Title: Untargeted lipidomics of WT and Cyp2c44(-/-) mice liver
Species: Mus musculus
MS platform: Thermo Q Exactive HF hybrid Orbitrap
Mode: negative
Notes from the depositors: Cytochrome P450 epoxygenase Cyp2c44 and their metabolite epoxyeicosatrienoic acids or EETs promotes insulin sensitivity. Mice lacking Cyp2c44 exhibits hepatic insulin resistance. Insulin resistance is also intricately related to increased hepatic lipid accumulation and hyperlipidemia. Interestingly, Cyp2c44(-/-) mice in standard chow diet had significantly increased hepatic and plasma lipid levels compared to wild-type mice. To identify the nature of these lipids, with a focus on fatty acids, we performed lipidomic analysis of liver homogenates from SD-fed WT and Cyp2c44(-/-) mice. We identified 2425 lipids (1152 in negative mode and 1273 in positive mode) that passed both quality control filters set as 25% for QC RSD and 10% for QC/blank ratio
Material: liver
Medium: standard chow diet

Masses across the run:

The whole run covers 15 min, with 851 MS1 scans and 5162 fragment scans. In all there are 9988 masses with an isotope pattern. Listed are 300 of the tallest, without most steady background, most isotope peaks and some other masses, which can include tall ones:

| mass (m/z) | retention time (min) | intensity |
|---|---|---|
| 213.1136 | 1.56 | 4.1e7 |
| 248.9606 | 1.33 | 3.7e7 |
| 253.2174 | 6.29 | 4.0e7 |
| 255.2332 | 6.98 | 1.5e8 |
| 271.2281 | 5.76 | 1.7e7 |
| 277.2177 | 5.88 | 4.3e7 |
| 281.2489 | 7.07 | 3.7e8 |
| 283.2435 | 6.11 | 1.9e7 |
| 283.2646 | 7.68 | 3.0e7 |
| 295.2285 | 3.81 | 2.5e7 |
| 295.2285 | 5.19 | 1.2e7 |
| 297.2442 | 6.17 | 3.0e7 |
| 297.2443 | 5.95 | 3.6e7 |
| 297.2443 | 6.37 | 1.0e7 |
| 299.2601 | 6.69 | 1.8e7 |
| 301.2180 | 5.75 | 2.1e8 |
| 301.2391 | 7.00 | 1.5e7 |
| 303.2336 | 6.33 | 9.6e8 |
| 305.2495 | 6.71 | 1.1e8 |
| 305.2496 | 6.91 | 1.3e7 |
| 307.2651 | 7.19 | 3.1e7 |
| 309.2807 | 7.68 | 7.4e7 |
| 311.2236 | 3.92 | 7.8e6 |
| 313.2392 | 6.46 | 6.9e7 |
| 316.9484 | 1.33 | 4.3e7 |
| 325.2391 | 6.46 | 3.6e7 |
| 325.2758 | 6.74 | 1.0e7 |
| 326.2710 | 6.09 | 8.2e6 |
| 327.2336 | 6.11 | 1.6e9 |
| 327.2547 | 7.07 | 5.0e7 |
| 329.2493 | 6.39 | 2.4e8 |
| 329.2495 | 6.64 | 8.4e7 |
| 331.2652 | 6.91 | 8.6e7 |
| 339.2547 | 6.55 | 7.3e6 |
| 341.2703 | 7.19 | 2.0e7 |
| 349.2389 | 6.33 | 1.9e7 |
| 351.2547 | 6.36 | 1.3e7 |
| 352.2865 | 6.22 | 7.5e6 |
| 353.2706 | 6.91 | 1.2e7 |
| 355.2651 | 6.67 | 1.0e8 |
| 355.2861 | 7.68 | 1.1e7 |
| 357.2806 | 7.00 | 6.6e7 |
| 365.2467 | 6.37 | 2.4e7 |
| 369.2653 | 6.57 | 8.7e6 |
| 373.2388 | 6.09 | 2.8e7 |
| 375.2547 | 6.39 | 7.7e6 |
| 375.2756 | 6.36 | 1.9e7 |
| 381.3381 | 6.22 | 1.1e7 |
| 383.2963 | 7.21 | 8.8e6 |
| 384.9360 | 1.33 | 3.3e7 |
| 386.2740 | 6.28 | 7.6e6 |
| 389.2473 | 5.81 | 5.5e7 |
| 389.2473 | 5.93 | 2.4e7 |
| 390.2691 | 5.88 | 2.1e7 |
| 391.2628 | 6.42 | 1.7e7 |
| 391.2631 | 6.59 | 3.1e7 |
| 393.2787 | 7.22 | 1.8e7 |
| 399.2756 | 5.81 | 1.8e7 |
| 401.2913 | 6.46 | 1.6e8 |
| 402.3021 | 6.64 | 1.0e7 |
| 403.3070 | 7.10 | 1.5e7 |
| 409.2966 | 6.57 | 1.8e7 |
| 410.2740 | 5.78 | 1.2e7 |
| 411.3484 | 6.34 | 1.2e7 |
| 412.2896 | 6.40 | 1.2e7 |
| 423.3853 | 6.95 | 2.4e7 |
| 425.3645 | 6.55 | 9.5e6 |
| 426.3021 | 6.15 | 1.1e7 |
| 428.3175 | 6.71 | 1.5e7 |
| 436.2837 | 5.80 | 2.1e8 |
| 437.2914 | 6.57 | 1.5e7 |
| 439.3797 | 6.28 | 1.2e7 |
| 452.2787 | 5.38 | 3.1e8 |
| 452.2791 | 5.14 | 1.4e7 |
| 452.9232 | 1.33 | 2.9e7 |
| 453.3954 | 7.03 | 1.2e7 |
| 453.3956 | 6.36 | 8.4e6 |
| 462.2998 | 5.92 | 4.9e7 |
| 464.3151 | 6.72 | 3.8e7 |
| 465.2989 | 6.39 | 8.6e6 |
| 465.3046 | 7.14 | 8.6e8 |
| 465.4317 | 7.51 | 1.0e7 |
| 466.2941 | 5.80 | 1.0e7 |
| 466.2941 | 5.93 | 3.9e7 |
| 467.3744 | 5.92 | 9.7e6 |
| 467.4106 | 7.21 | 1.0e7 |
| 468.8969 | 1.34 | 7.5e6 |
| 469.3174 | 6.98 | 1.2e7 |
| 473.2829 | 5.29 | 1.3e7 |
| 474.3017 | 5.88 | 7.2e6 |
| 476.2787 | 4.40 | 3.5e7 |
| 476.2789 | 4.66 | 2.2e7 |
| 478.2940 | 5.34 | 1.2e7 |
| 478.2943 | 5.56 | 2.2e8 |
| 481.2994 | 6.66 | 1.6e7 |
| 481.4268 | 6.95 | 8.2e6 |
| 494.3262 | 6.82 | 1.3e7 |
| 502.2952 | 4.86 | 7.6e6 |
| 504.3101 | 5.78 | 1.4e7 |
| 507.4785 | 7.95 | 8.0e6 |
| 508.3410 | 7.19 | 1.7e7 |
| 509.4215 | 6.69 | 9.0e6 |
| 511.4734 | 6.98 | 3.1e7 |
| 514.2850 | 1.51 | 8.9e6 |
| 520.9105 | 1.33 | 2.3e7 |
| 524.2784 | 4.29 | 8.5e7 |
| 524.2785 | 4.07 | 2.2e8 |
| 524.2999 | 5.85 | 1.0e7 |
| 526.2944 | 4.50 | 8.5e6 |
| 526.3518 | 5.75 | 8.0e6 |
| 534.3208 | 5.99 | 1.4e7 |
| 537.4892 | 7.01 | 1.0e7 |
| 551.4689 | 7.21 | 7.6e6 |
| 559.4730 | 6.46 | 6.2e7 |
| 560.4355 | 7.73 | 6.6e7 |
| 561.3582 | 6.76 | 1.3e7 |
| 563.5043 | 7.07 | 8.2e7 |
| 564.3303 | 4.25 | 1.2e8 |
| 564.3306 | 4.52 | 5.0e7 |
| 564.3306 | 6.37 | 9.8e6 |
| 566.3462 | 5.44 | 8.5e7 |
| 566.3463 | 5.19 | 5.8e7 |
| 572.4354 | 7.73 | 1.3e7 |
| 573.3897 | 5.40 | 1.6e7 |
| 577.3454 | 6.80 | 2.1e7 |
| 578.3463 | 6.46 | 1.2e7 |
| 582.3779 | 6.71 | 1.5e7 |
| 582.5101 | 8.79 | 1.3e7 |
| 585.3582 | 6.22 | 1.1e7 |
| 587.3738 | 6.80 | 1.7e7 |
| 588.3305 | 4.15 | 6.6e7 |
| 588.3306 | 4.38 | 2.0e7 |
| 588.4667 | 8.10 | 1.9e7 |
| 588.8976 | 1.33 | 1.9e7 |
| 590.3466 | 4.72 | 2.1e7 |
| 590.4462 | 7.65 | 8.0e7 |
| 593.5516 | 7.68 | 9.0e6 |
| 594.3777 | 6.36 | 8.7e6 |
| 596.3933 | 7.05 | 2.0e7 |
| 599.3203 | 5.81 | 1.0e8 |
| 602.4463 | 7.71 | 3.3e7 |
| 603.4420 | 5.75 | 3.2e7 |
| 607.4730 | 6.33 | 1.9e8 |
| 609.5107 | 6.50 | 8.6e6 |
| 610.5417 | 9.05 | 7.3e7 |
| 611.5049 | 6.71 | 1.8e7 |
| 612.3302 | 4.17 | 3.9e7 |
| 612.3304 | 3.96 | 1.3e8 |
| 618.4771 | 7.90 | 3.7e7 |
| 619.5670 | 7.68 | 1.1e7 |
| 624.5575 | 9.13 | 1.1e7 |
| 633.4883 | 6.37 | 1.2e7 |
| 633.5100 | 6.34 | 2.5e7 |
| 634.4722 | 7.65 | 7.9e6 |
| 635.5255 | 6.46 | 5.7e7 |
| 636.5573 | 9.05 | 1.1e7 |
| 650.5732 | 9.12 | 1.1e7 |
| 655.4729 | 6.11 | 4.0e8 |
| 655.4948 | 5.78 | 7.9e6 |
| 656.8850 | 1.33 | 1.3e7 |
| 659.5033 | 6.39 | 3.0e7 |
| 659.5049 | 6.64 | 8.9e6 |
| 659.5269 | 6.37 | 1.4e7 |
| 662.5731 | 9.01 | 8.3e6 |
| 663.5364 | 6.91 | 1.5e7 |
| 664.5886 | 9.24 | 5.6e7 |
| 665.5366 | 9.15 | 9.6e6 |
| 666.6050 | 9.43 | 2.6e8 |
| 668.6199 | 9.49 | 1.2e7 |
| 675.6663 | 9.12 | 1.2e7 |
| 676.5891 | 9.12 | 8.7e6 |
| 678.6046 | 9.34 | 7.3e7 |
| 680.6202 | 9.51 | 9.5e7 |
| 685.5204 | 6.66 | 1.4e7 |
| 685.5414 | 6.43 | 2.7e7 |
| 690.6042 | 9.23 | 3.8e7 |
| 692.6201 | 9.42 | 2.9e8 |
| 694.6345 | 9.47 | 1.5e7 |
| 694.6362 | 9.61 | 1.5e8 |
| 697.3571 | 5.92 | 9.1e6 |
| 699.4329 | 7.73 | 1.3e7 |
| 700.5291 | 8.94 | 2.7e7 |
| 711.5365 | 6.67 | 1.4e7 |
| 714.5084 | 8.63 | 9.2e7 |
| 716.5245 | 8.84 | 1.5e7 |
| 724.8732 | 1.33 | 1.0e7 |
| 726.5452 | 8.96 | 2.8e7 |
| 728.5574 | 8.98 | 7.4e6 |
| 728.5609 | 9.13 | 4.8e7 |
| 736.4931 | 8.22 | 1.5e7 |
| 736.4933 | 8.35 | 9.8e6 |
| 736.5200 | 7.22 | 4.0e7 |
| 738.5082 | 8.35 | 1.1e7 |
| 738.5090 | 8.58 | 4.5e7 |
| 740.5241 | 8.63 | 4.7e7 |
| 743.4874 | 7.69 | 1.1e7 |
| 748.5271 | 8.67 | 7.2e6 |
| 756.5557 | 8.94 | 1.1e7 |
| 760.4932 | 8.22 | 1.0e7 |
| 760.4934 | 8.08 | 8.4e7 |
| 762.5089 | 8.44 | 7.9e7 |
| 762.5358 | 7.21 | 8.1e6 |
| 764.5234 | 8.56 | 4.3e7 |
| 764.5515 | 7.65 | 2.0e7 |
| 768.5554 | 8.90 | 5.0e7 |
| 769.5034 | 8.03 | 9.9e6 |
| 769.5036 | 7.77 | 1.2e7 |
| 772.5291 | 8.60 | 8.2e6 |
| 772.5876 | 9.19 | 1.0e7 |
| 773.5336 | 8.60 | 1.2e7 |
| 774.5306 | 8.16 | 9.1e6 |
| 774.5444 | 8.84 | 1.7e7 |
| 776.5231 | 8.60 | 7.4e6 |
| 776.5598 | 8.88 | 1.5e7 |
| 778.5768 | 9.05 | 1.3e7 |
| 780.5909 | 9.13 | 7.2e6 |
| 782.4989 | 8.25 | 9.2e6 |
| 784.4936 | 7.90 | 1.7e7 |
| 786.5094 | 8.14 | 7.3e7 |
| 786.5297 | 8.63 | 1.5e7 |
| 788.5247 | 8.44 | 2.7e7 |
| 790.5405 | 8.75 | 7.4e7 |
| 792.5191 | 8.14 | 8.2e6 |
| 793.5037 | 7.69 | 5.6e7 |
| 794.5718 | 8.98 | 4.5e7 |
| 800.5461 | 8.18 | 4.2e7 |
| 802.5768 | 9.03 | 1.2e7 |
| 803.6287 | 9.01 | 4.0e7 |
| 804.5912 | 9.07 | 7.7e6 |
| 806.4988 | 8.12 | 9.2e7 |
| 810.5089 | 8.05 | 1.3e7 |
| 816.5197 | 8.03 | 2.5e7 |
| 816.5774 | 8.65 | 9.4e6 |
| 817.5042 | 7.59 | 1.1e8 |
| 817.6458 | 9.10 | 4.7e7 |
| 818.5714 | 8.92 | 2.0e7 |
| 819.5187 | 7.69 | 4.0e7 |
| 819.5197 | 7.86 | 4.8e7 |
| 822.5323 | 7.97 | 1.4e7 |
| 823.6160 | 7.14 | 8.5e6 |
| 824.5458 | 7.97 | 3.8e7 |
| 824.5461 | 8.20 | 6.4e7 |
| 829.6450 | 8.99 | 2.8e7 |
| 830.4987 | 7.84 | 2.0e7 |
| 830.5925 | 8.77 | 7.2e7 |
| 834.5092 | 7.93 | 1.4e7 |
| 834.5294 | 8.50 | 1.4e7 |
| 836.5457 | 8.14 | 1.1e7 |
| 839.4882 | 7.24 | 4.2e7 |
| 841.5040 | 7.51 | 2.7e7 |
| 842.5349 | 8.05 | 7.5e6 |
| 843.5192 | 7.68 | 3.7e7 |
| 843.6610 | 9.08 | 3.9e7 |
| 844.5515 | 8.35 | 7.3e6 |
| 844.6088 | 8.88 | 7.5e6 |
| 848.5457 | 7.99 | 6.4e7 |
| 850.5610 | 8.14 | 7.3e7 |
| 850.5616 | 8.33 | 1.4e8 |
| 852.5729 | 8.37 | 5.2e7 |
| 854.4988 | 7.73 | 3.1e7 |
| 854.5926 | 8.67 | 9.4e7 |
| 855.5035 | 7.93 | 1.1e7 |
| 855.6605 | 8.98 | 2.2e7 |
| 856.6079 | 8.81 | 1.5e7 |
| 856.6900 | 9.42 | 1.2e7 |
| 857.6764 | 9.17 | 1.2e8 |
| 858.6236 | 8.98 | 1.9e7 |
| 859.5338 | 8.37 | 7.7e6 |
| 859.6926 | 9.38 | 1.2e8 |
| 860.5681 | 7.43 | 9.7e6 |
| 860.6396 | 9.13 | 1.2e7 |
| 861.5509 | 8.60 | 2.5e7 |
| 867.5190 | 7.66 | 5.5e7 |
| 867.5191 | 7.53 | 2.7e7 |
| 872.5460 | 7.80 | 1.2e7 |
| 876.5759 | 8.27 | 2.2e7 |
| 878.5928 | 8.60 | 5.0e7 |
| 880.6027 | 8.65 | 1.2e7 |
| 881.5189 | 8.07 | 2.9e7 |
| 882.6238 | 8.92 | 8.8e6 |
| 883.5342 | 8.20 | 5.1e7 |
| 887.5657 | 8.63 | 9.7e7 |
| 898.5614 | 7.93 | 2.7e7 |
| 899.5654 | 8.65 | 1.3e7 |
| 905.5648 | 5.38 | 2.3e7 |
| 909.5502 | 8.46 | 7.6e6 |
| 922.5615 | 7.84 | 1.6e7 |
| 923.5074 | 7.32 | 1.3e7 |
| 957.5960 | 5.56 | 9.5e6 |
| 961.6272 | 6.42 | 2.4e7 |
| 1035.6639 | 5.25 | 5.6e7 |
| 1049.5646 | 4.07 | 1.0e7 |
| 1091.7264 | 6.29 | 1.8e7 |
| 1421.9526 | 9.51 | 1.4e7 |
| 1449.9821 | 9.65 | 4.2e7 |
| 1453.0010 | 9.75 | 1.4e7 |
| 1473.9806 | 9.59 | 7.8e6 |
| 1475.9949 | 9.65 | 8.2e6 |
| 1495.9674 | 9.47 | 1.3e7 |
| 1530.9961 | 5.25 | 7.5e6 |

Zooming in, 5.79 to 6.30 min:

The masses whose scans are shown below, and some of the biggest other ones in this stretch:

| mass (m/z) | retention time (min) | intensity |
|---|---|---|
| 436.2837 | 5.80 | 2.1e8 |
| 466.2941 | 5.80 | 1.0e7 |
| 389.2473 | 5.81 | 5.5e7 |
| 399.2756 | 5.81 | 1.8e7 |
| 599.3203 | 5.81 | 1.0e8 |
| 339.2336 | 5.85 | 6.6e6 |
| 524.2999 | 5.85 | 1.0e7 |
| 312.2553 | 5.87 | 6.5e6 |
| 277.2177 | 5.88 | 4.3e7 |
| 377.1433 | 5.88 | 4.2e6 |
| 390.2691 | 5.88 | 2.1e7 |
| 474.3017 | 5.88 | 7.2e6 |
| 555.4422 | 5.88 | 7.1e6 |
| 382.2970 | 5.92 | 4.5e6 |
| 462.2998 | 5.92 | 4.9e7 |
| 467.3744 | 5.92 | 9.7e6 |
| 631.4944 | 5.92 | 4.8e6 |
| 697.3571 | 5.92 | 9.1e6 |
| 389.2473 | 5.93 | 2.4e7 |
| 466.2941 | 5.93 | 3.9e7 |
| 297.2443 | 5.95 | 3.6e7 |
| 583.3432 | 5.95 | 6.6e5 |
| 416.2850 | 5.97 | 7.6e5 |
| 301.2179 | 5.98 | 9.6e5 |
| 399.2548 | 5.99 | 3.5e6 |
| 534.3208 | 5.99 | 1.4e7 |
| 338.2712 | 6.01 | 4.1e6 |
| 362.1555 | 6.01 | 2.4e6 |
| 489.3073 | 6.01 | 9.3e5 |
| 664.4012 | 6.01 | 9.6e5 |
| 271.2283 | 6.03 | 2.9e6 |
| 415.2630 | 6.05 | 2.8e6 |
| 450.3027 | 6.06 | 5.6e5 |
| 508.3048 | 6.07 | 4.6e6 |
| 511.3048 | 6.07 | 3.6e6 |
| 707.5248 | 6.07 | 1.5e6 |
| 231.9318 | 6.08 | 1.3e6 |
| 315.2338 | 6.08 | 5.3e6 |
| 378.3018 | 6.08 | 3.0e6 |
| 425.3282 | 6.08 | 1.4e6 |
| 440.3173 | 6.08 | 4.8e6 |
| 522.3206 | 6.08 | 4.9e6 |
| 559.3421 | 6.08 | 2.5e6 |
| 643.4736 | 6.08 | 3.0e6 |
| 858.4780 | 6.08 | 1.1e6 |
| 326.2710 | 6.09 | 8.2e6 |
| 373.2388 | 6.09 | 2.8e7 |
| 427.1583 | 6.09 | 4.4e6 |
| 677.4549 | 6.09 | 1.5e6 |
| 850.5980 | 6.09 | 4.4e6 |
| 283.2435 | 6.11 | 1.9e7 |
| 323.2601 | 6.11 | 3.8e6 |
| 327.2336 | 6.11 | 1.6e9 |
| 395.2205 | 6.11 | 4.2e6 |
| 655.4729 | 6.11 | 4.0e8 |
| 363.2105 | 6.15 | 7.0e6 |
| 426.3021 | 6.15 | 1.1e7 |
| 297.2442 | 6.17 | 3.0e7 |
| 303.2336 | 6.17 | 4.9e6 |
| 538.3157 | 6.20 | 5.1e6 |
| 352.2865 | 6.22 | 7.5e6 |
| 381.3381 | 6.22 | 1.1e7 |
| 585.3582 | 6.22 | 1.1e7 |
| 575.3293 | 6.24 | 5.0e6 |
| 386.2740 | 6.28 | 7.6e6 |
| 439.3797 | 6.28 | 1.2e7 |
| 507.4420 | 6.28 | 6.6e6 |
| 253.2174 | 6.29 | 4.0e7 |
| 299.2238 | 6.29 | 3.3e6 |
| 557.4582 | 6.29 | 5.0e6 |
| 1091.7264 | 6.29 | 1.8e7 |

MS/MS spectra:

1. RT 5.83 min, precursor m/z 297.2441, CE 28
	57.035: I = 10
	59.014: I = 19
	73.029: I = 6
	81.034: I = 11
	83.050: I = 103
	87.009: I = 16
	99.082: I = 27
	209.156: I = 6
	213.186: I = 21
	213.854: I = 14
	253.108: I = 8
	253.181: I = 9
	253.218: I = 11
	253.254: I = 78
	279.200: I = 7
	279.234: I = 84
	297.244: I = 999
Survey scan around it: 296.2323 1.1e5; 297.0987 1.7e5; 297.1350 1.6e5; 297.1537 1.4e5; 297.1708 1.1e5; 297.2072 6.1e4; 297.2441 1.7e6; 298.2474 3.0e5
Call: The ion is C18H33O3-.
Peak assignments: 57.035: C3H5O-; 59.014: C2H3O2-; 73.029: C3H5O2-; 81.034: C5H5O-; 83.050: C5H7O-; 87.009: C3H3O3-; 99.082: C6H11O-; 209.156: C13H21O2- loss of C5H12O; 213.186: C13H25O2- loss of C5H8O; 253.181: C15H25O3- loss of C3H8; 253.218: C16H29O2- loss of C2H4O; 253.254: C17H33O- loss of CO2; 279.234: C18H31O2- loss of H2O; 297.244: C18H33O3- (precursor)

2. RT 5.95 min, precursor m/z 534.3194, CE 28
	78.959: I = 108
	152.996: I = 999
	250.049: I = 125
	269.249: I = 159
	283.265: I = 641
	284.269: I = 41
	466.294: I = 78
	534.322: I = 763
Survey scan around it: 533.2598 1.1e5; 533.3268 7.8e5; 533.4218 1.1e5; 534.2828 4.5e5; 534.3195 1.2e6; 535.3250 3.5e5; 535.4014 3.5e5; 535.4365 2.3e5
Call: Probably PE 21:1, C26H50NO8P, as [M-H]-.
Peak assignments: 78.959: O3P-; 152.996: C3H6O5P-; 250.049: C8H13NO6P-; 269.249: C17H33O2-; 283.265: C18H35O2-; 466.294: C22H45NO7P- loss of C4H4O; 534.322: C26H49NO8P- (precursor)

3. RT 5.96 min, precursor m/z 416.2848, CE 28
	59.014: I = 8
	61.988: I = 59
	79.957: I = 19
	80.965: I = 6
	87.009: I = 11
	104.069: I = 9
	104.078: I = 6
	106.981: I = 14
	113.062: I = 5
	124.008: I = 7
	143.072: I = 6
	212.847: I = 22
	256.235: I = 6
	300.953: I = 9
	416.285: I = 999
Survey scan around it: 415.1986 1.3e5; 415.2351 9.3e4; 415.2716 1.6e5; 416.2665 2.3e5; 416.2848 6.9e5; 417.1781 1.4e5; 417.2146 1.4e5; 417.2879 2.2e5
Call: Best ion formula, uncertain: C22H42NO4S-.
Peak assignments: 59.014: C2H3O2-; 80.965: HO3S-; 87.009: C3H3O3-; 106.981: C2H3O3S-; 113.062: C6H9O2-; 124.008: C2H6NO3S-; 143.072: C7H11O3-; 416.285: C22H42NO4S- (precursor)

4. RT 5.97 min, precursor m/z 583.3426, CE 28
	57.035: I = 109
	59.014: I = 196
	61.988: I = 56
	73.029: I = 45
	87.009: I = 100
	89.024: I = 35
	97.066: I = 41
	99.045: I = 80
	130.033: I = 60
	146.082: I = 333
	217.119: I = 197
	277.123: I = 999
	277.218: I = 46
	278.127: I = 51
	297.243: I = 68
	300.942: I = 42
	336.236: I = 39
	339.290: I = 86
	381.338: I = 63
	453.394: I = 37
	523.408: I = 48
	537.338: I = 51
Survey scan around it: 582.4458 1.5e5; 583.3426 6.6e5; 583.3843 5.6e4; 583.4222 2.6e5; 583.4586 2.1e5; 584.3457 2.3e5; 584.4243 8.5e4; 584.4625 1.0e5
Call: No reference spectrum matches. Formula candidates: C30H51N2O7S- 0.80. If C30H51N2O7S-: fragments: 537.338 C29H49N2O5S-, 381.338 C24H45O3-, 339.290 C21H39O3-, 297.243 C18H33O3-, 277.218 C18H29O2-, 217.119 C9H17N2O4-, 146.082 C6H12NO3-, 130.033 C5H8NOS-, 99.045 C5H7O2-, 97.066 C6H9O-, 87.009 C3H3O3-, 73.029 C3H5O2-, 59.014 C2H3O2-, 57.035 C3H5O-.

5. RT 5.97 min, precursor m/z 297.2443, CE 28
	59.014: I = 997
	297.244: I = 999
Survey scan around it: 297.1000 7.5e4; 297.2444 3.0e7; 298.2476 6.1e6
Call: The ion is C18H33O3-. A better scan would help confirm this.
Peak assignments: 59.014: C2H3O2-; 297.244: C18H33O3- (precursor)

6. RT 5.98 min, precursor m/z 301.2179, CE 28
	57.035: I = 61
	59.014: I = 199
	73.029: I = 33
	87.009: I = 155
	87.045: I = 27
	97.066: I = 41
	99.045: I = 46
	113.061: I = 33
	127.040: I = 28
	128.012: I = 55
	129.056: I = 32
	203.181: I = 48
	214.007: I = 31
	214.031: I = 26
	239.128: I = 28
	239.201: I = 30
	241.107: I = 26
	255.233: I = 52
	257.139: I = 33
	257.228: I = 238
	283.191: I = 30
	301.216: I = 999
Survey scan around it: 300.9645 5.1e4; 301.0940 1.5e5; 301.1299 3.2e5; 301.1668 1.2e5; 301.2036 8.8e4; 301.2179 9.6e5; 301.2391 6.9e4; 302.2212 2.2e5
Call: The ion is C20H29O2-. This ion alone may not settle the call.
Peak assignments: 57.035: C3H5O-; 59.014: C2H3O2-; 73.029: C3H5O2-; 87.045: C4H7O2-; 97.066: C6H9O-; 99.045: C5H7O2-; 113.061: C6H9O2-; 203.181: C15H23- loss of C5H6O2; 257.228: C19H29- loss of CO2; 301.216: C20H29O2- (precursor)

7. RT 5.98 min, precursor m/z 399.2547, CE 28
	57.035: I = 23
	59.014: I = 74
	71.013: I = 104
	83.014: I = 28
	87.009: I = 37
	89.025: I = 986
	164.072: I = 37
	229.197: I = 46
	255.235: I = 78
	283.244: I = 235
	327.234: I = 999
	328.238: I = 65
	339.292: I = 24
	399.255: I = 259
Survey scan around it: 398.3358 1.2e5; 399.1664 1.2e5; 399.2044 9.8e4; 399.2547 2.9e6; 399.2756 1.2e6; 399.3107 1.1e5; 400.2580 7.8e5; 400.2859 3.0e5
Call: Tentatively the lipid FA 22:6 ester of lactic acid (C25H36O4, [M-H]-).
Peak assignments: 59.014: C2H3O2-; 71.013: C3H3O2-; 89.025: C3H5O3-; 229.197: C17H25-; 283.244: C21H31-; 327.234: C22H31O2- loss of C3H4O2; 399.255: C25H35O4- (precursor)

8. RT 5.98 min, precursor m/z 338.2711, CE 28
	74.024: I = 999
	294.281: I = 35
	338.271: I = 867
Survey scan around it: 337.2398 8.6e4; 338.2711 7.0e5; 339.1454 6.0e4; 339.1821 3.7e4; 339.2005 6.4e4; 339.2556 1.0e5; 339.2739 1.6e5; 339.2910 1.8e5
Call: Ion C20H36NO3-, likely [M-H]- of C20H37NO3; structure open.
Peak assignments: 74.024: C2H4NO2-; 338.271: C20H36NO3- (precursor)

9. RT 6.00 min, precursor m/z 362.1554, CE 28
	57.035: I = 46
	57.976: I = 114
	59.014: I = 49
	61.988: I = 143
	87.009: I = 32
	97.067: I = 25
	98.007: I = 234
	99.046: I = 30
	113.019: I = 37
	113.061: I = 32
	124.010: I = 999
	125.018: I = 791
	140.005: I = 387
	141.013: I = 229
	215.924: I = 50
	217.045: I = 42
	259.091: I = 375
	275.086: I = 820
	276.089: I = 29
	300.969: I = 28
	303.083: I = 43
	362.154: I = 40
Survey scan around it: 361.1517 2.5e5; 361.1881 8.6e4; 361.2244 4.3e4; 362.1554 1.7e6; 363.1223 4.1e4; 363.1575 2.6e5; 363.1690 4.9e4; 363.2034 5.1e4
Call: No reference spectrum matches. Formula candidates: C18H24N3O3S- 0.40.

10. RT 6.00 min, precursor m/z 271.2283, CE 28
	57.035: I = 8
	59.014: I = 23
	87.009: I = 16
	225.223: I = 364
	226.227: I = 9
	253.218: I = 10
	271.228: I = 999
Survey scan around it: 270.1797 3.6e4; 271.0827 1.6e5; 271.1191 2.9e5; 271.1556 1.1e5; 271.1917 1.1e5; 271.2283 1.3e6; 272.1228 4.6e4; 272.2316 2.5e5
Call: The ion is C16H31O3-.
Peak assignments: 59.014: C2H3O2-; 87.009: C3H3O3-; 225.223: C15H29O- loss of CH2O2; 271.228: C16H31O3- (precursor)

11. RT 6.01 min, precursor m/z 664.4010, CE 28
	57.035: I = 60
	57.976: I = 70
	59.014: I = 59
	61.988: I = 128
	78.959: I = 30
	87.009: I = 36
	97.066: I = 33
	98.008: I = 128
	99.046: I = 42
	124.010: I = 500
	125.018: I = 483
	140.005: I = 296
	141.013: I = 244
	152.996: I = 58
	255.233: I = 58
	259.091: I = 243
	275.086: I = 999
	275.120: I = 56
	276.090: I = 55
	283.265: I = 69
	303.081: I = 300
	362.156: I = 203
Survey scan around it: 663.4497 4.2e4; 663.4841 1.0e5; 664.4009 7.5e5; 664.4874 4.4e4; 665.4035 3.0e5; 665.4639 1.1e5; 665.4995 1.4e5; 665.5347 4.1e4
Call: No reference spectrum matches. No confident formula. By mass alone: 59.014 C2H3O2-, 57.035 C3H5O-.

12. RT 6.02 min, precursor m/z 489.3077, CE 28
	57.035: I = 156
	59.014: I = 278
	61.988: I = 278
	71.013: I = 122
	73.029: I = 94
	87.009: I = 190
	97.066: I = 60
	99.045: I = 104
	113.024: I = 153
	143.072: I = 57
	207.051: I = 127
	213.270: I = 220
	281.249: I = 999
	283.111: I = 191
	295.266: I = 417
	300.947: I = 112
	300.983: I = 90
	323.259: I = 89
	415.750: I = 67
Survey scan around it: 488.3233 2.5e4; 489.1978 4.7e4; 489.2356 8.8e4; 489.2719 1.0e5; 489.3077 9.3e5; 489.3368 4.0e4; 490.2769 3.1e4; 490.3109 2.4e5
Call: Best ion formula, uncertain: C25H45O9-.
Peak assignments: 57.035: C3H5O-; 59.014: C2H3O2-; 71.013: C3H3O2-; 73.029: C3H5O2-; 87.009: C3H3O3-; 97.066: C6H9O-; 99.045: C5H7O2-; 113.024: C5H5O3-; 143.072: C7H11O3-; 207.051: C7H11O7-; 281.249: C18H33O2-; 295.266: C19H35O2-; 323.259: C20H35O3-

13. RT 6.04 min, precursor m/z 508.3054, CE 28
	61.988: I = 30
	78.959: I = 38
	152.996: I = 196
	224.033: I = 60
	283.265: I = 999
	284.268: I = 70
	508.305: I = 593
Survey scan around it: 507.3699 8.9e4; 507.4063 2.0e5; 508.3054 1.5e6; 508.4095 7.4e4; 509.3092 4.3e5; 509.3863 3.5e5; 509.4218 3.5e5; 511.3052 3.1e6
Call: Best ion formula, uncertain: C29H43NNaO5-. This ion alone may not settle the call.
Peak assignments: 224.033: C11H7NNaO3-; 283.265: C18H35O2-; 508.305: C29H43NNaO5- (precursor)

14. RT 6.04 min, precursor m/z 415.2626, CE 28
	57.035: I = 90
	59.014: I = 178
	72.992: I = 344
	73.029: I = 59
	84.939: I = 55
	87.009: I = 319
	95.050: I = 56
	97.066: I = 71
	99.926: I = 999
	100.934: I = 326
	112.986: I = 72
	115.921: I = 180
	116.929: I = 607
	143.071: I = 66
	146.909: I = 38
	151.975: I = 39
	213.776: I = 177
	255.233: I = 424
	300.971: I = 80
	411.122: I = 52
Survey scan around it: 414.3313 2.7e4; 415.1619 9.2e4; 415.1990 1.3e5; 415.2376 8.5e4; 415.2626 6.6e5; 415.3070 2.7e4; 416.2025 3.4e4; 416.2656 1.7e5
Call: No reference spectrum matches. No confident formula. By mass alone: 143.071 C7H11O3-, 97.066 C6H9O-, 95.050 C6H7O-, 87.009 C3H3O3-, 59.014 C2H3O2-, 57.035 C3H5O-.

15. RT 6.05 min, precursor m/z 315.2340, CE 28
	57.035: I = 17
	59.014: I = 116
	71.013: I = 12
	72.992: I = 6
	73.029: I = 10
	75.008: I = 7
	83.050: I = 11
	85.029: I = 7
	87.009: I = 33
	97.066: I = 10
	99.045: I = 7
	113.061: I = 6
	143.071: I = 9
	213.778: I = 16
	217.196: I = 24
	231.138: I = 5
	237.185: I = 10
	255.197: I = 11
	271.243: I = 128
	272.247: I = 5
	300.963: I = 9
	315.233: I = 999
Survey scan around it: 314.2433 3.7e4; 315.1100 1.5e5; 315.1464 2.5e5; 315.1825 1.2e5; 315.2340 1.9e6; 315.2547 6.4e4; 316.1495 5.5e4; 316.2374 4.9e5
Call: Best ion formula, uncertain: C21H31O2-.
Peak assignments: 57.035: C3H5O-; 59.014: C2H3O2-; 71.013: C3H3O2-; 73.029: C3H5O2-; 83.050: C5H7O-; 85.029: C4H5O2-; 97.066: C6H9O-; 99.045: C5H7O2-; 113.061: C6H9O2-; 217.196: C16H25- loss of C5H6O2; 231.138: C15H19O2- loss of C6H12; 237.185: C15H25O2- loss of C6H6; 271.243: C20H31- loss of CO2; 315.233: C21H31O2- (precursor)

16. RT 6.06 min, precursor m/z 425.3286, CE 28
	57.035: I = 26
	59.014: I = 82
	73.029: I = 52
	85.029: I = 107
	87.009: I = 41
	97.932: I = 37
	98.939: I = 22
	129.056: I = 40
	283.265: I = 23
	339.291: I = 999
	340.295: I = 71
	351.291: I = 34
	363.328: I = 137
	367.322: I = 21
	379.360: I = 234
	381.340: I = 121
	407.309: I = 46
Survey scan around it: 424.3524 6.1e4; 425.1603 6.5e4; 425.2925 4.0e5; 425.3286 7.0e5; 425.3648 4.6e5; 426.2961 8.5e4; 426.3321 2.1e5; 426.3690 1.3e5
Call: Best ion formula, uncertain: C25H45O5-. This ion alone may not settle the call. The spectrum may be mixed.
Peak assignments: 59.014: C2H3O2-; 73.029: C3H5O2-; 85.029: C4H5O2-; 87.009: C3H3O3-; 129.056: C6H9O3-; 339.291: C21H39O3- loss of C4H6O2; 363.328: C24H43O2- loss of CH2O3

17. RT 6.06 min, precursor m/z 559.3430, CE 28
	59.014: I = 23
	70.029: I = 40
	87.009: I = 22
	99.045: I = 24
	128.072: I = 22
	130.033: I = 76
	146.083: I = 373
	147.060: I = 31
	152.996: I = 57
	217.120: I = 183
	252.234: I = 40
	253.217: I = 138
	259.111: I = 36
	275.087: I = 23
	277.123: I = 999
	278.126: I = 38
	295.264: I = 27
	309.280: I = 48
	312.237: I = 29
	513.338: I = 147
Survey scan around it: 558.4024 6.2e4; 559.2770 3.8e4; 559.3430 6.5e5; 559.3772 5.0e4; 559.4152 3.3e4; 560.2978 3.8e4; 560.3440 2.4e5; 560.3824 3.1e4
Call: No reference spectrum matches. No confident formula. Precursor loses CH2O2 to 513.338. By mass alone: 146.083 C6H12NO3-.

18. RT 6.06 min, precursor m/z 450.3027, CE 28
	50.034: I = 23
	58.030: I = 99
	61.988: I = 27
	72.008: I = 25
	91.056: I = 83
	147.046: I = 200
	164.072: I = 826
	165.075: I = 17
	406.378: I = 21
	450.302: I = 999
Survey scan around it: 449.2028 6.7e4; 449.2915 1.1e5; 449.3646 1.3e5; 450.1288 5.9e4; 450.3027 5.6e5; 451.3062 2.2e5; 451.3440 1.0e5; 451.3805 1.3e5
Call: Tentatively the lipid FA 20:4 amide of phenylalanine (C29H41NO3, [M-H]-).
Peak assignments: 58.030: C2H4NO-; 91.056: C7H7-; 147.046: C9H7O2-; 164.072: C9H10NO2-; 450.302: C29H40NO3- (precursor)

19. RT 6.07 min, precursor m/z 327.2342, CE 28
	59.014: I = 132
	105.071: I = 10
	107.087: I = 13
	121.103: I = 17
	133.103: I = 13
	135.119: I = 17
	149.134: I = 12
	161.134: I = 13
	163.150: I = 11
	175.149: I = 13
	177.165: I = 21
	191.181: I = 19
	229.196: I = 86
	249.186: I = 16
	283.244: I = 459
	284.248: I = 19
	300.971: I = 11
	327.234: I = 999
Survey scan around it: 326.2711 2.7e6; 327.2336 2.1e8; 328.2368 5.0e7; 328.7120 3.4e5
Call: FA 22:6, C22H32O2, [M-H]- (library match).
Peak assignments: 59.014: C2H3O2-; 105.071: C8H9-; 107.087: C8H11-; 121.103: C9H13-; 133.103: C10H13-; 135.119: C10H15-; 149.134: C11H17-; 161.134: C12H17-; 163.150: C12H19-; 175.149: C13H19-; 177.165: C13H21-; 191.181: C14H23-; 229.196: C17H25- loss of C5H6O2; 249.186: C16H25O2- loss of C6H6; 283.244: C21H31- loss of CO2; 327.234: C22H31O2- (precursor)

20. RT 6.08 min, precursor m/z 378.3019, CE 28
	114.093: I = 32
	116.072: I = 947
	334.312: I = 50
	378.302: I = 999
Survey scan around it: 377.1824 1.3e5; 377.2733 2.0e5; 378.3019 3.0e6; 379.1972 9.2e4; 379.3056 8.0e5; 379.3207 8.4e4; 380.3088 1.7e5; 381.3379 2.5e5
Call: Tentatively the lipid FA 18:2 amide of valine (C23H41NO3, [M-H]-).
Peak assignments: 116.072: C5H10NO2-; 334.312: C22H40NO- loss of CO2; 378.302: C23H40NO3- (precursor)

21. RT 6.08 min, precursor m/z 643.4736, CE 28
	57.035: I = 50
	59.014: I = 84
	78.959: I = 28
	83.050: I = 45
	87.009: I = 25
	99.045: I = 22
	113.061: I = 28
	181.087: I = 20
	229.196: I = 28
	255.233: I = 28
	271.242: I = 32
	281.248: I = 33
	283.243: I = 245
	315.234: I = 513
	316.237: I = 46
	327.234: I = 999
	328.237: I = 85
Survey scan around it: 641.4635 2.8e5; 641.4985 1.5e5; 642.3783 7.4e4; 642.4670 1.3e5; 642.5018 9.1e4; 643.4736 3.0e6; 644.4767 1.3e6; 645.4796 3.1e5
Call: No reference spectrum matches. Formula candidates: C35H67N2O6S- 0.08. By mass alone: 59.014 C2H3O2-, 57.035 C3H5O-.

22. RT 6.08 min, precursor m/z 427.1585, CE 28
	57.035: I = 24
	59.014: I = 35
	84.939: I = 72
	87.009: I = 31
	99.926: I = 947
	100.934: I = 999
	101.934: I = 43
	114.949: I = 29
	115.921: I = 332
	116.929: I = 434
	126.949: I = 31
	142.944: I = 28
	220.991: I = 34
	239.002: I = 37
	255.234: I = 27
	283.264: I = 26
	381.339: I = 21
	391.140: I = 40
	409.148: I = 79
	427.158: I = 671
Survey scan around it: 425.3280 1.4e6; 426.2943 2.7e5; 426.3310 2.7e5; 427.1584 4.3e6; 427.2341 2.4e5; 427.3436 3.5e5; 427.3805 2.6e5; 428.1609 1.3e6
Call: Likely iron adduct ion: FeC15H35N2O6S-.

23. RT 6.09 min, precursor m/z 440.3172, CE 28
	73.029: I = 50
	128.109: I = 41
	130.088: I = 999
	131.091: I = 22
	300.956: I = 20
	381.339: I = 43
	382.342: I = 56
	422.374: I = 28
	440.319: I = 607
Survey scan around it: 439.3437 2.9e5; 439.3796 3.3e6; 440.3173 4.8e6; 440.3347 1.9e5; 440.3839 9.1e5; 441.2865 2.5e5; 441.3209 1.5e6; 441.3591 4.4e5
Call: Ion C28H42NO3-, likely [M-H]- of C28H43NO3; structure open.
Peak assignments: 73.029: C3H5O2-; 128.109: C7H14NO-; 130.088: C6H12NO2-; 440.319: C28H42NO3- (precursor)

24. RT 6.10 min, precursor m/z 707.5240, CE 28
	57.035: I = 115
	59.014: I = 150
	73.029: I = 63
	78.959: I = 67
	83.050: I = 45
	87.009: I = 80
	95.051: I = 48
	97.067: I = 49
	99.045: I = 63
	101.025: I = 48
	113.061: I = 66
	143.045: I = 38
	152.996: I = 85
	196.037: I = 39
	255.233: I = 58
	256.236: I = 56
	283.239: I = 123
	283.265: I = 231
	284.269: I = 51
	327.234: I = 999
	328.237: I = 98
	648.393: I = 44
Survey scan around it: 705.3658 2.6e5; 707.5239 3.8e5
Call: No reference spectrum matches. No confident formula. By mass alone: 113.061 C6H9O2-, 99.045 C5H7O2-, 87.009 C3H3O3-, 59.014 C2H3O2-, 57.035 C3H5O-.

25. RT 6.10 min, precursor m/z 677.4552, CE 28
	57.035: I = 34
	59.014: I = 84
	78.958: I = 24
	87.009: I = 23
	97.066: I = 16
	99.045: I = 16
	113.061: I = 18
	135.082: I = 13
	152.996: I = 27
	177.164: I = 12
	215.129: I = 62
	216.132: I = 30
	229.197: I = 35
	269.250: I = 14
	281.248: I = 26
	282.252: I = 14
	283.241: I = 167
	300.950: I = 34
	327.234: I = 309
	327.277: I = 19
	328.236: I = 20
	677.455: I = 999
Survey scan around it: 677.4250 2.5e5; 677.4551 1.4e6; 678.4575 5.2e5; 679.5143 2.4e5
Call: Appears at about the same time as scan 19, and the two masses fit one molecule, C22H32O2, as [M-H]- there and [2M+Na-2H]- here. That would make the ion C44H62NaO4-.
Peak assignments: 57.035: C3H5O-; 59.014: C2H3O2-; 87.009: C3H3O3-; 97.066: C6H9O-; 99.045: C5H7O2-; 113.061: C6H9O2-; 135.082: C9H11O-; 215.129: C11H19O4-; 229.197: C17H25-; 269.250: C17H33O2-; 281.248: C16H34NaO2-; 327.234: C22H31O2-; 677.455: C44H62NaO4- (precursor)

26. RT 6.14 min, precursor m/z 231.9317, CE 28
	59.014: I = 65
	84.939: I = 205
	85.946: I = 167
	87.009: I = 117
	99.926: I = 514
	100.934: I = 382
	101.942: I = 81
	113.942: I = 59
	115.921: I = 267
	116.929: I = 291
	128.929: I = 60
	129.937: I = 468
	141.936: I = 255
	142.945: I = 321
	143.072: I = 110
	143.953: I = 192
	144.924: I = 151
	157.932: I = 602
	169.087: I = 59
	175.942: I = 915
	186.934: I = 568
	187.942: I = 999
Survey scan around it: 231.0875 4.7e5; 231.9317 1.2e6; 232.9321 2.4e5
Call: Likely inorganic or metal-containing ion.

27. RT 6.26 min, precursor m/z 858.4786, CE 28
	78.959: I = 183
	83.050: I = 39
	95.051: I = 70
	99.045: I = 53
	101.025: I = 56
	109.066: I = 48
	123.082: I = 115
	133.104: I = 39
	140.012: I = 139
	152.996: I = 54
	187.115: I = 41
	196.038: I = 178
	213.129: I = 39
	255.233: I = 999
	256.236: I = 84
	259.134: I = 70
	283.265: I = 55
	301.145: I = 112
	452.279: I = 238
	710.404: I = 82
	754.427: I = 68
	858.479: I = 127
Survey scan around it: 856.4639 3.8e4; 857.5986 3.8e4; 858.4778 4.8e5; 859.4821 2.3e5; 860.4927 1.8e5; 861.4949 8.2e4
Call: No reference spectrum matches. No confident formula. By mass alone: 123.082 C8H11O-, 101.025 C4H5O3-, 99.045 C5H7O2-, 95.051 C6H7O-.

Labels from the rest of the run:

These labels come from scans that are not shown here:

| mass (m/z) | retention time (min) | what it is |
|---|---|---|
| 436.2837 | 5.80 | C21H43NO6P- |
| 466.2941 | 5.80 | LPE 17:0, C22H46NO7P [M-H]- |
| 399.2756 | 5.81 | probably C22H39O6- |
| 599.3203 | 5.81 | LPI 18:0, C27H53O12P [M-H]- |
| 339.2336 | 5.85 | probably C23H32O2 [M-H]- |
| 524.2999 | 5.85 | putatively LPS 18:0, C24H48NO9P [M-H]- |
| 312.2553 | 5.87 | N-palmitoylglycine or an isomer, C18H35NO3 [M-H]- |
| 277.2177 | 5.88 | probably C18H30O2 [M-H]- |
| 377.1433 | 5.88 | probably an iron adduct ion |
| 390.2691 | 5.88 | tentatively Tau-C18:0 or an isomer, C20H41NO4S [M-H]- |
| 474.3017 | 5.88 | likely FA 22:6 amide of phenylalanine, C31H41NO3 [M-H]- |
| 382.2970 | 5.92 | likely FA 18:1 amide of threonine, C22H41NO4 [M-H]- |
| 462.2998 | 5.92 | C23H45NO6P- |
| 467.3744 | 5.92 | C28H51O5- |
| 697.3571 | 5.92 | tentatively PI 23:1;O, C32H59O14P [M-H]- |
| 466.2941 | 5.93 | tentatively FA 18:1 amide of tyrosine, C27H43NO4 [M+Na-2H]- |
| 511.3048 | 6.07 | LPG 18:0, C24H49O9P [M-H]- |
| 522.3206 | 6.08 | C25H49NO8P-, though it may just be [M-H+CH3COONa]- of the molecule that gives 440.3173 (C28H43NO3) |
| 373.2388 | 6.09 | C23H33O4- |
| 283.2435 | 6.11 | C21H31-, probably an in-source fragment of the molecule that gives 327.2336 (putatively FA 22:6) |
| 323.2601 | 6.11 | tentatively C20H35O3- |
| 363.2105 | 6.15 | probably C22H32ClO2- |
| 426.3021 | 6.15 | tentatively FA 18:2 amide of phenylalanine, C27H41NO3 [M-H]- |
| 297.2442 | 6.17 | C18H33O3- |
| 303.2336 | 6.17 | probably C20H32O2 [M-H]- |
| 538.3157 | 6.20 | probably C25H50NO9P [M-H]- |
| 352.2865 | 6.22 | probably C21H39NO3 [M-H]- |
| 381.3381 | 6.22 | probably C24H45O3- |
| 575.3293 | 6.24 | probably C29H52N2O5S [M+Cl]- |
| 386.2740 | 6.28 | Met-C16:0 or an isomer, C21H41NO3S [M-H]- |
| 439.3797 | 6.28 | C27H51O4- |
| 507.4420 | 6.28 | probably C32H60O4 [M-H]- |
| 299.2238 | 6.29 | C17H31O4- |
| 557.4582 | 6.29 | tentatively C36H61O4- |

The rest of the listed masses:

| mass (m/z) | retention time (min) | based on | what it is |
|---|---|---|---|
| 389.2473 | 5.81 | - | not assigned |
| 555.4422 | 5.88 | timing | probably [2M-H]- of the molecule that gives 277.2177 (C18H30O2) |
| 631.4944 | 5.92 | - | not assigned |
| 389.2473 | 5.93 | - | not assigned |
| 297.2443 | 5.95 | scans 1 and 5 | C18H33O3- |
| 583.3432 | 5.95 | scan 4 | not assigned |
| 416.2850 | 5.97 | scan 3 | tentatively C22H42NO4S- |
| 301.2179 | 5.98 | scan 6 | probably C20H29O2- |
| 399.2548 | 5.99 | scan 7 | tentatively FA 22:6 ester of lactic acid, C25H36O4 [M-H]- |
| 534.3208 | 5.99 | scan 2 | likely PE 21:1, C26H50NO8P [M-H]- |
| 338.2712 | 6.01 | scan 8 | probably C20H37NO3 [M-H]- |
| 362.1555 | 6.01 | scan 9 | not assigned |
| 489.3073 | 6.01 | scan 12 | tentatively C25H45O9- |
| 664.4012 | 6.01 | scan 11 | not assigned |
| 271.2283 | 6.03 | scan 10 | C16H31O3- |
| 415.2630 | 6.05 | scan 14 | not assigned |
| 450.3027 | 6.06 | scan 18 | tentatively FA 20:4 amide of phenylalanine, C29H41NO3 [M-H]- |
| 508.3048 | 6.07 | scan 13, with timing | probably [M-H+HCOONa]- of the molecule that gives 440.3173 (C28H43NO3) |
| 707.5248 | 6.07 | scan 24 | not assigned |
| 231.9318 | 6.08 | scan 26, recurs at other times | probably an inorganic or metal-containing ion (perhaps background, or a peak's tail) |
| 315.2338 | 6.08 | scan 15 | tentatively C21H31O2- |
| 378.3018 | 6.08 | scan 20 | tentatively FA 18:2 amide of valine, C23H41NO3 [M-H]- |
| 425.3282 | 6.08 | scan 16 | tentatively C25H45O5- (the spectrum may be mixed) |
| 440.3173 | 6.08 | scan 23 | probably C28H43NO3 [M-H]- |
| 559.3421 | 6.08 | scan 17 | not assigned |
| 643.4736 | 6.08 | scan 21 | not assigned |
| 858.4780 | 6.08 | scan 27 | not assigned |
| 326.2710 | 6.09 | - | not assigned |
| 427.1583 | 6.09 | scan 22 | probably an iron adduct ion |
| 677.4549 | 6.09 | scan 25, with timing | probably [2M+Na-2H]- of the molecule that gives 327.2336 (putatively FA 22:6) |
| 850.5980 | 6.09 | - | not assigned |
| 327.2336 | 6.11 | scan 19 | putatively FA 22:6, C22H32O2 [M-H]- |
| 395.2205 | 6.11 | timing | probably [M-H+HCOONa]- of the molecule that gives 327.2336 (putatively FA 22:6) |
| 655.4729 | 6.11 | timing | probably [2M-H]- of the molecule that gives 327.2336 (putatively FA 22:6) |
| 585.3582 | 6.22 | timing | probably [M+HCOO]- of the molecule that gives 575.3293 (C29H52N2O5S) |
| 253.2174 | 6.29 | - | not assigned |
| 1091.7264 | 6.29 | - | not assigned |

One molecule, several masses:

- At 5.88 min, 2 masses probably come from one molecule, C18H30O2: 277.2177 [M-H]- and 555.4422 [2M-H]-.
- At 6.08 min, 2 masses probably come from one molecule, C28H43NO3: 440.3173 [M-H]- and 508.3048 [M-H+HCOONa]-.
- At 6.11 min, 5 masses probably come from one molecule, putatively FA 22:6 (C22H32O2): 327.2336 [M-H]-, 395.2205 [M-H+HCOONa]-, 655.4729 [2M-H]-, 677.4549 [2M+Na-2H]- and 283.2435 fragment.
- At 6.24 min, 2 masses probably come from one molecule, C29H52N2O5S: 575.3293 [M+Cl]- and 585.3582 [M+HCOO]-.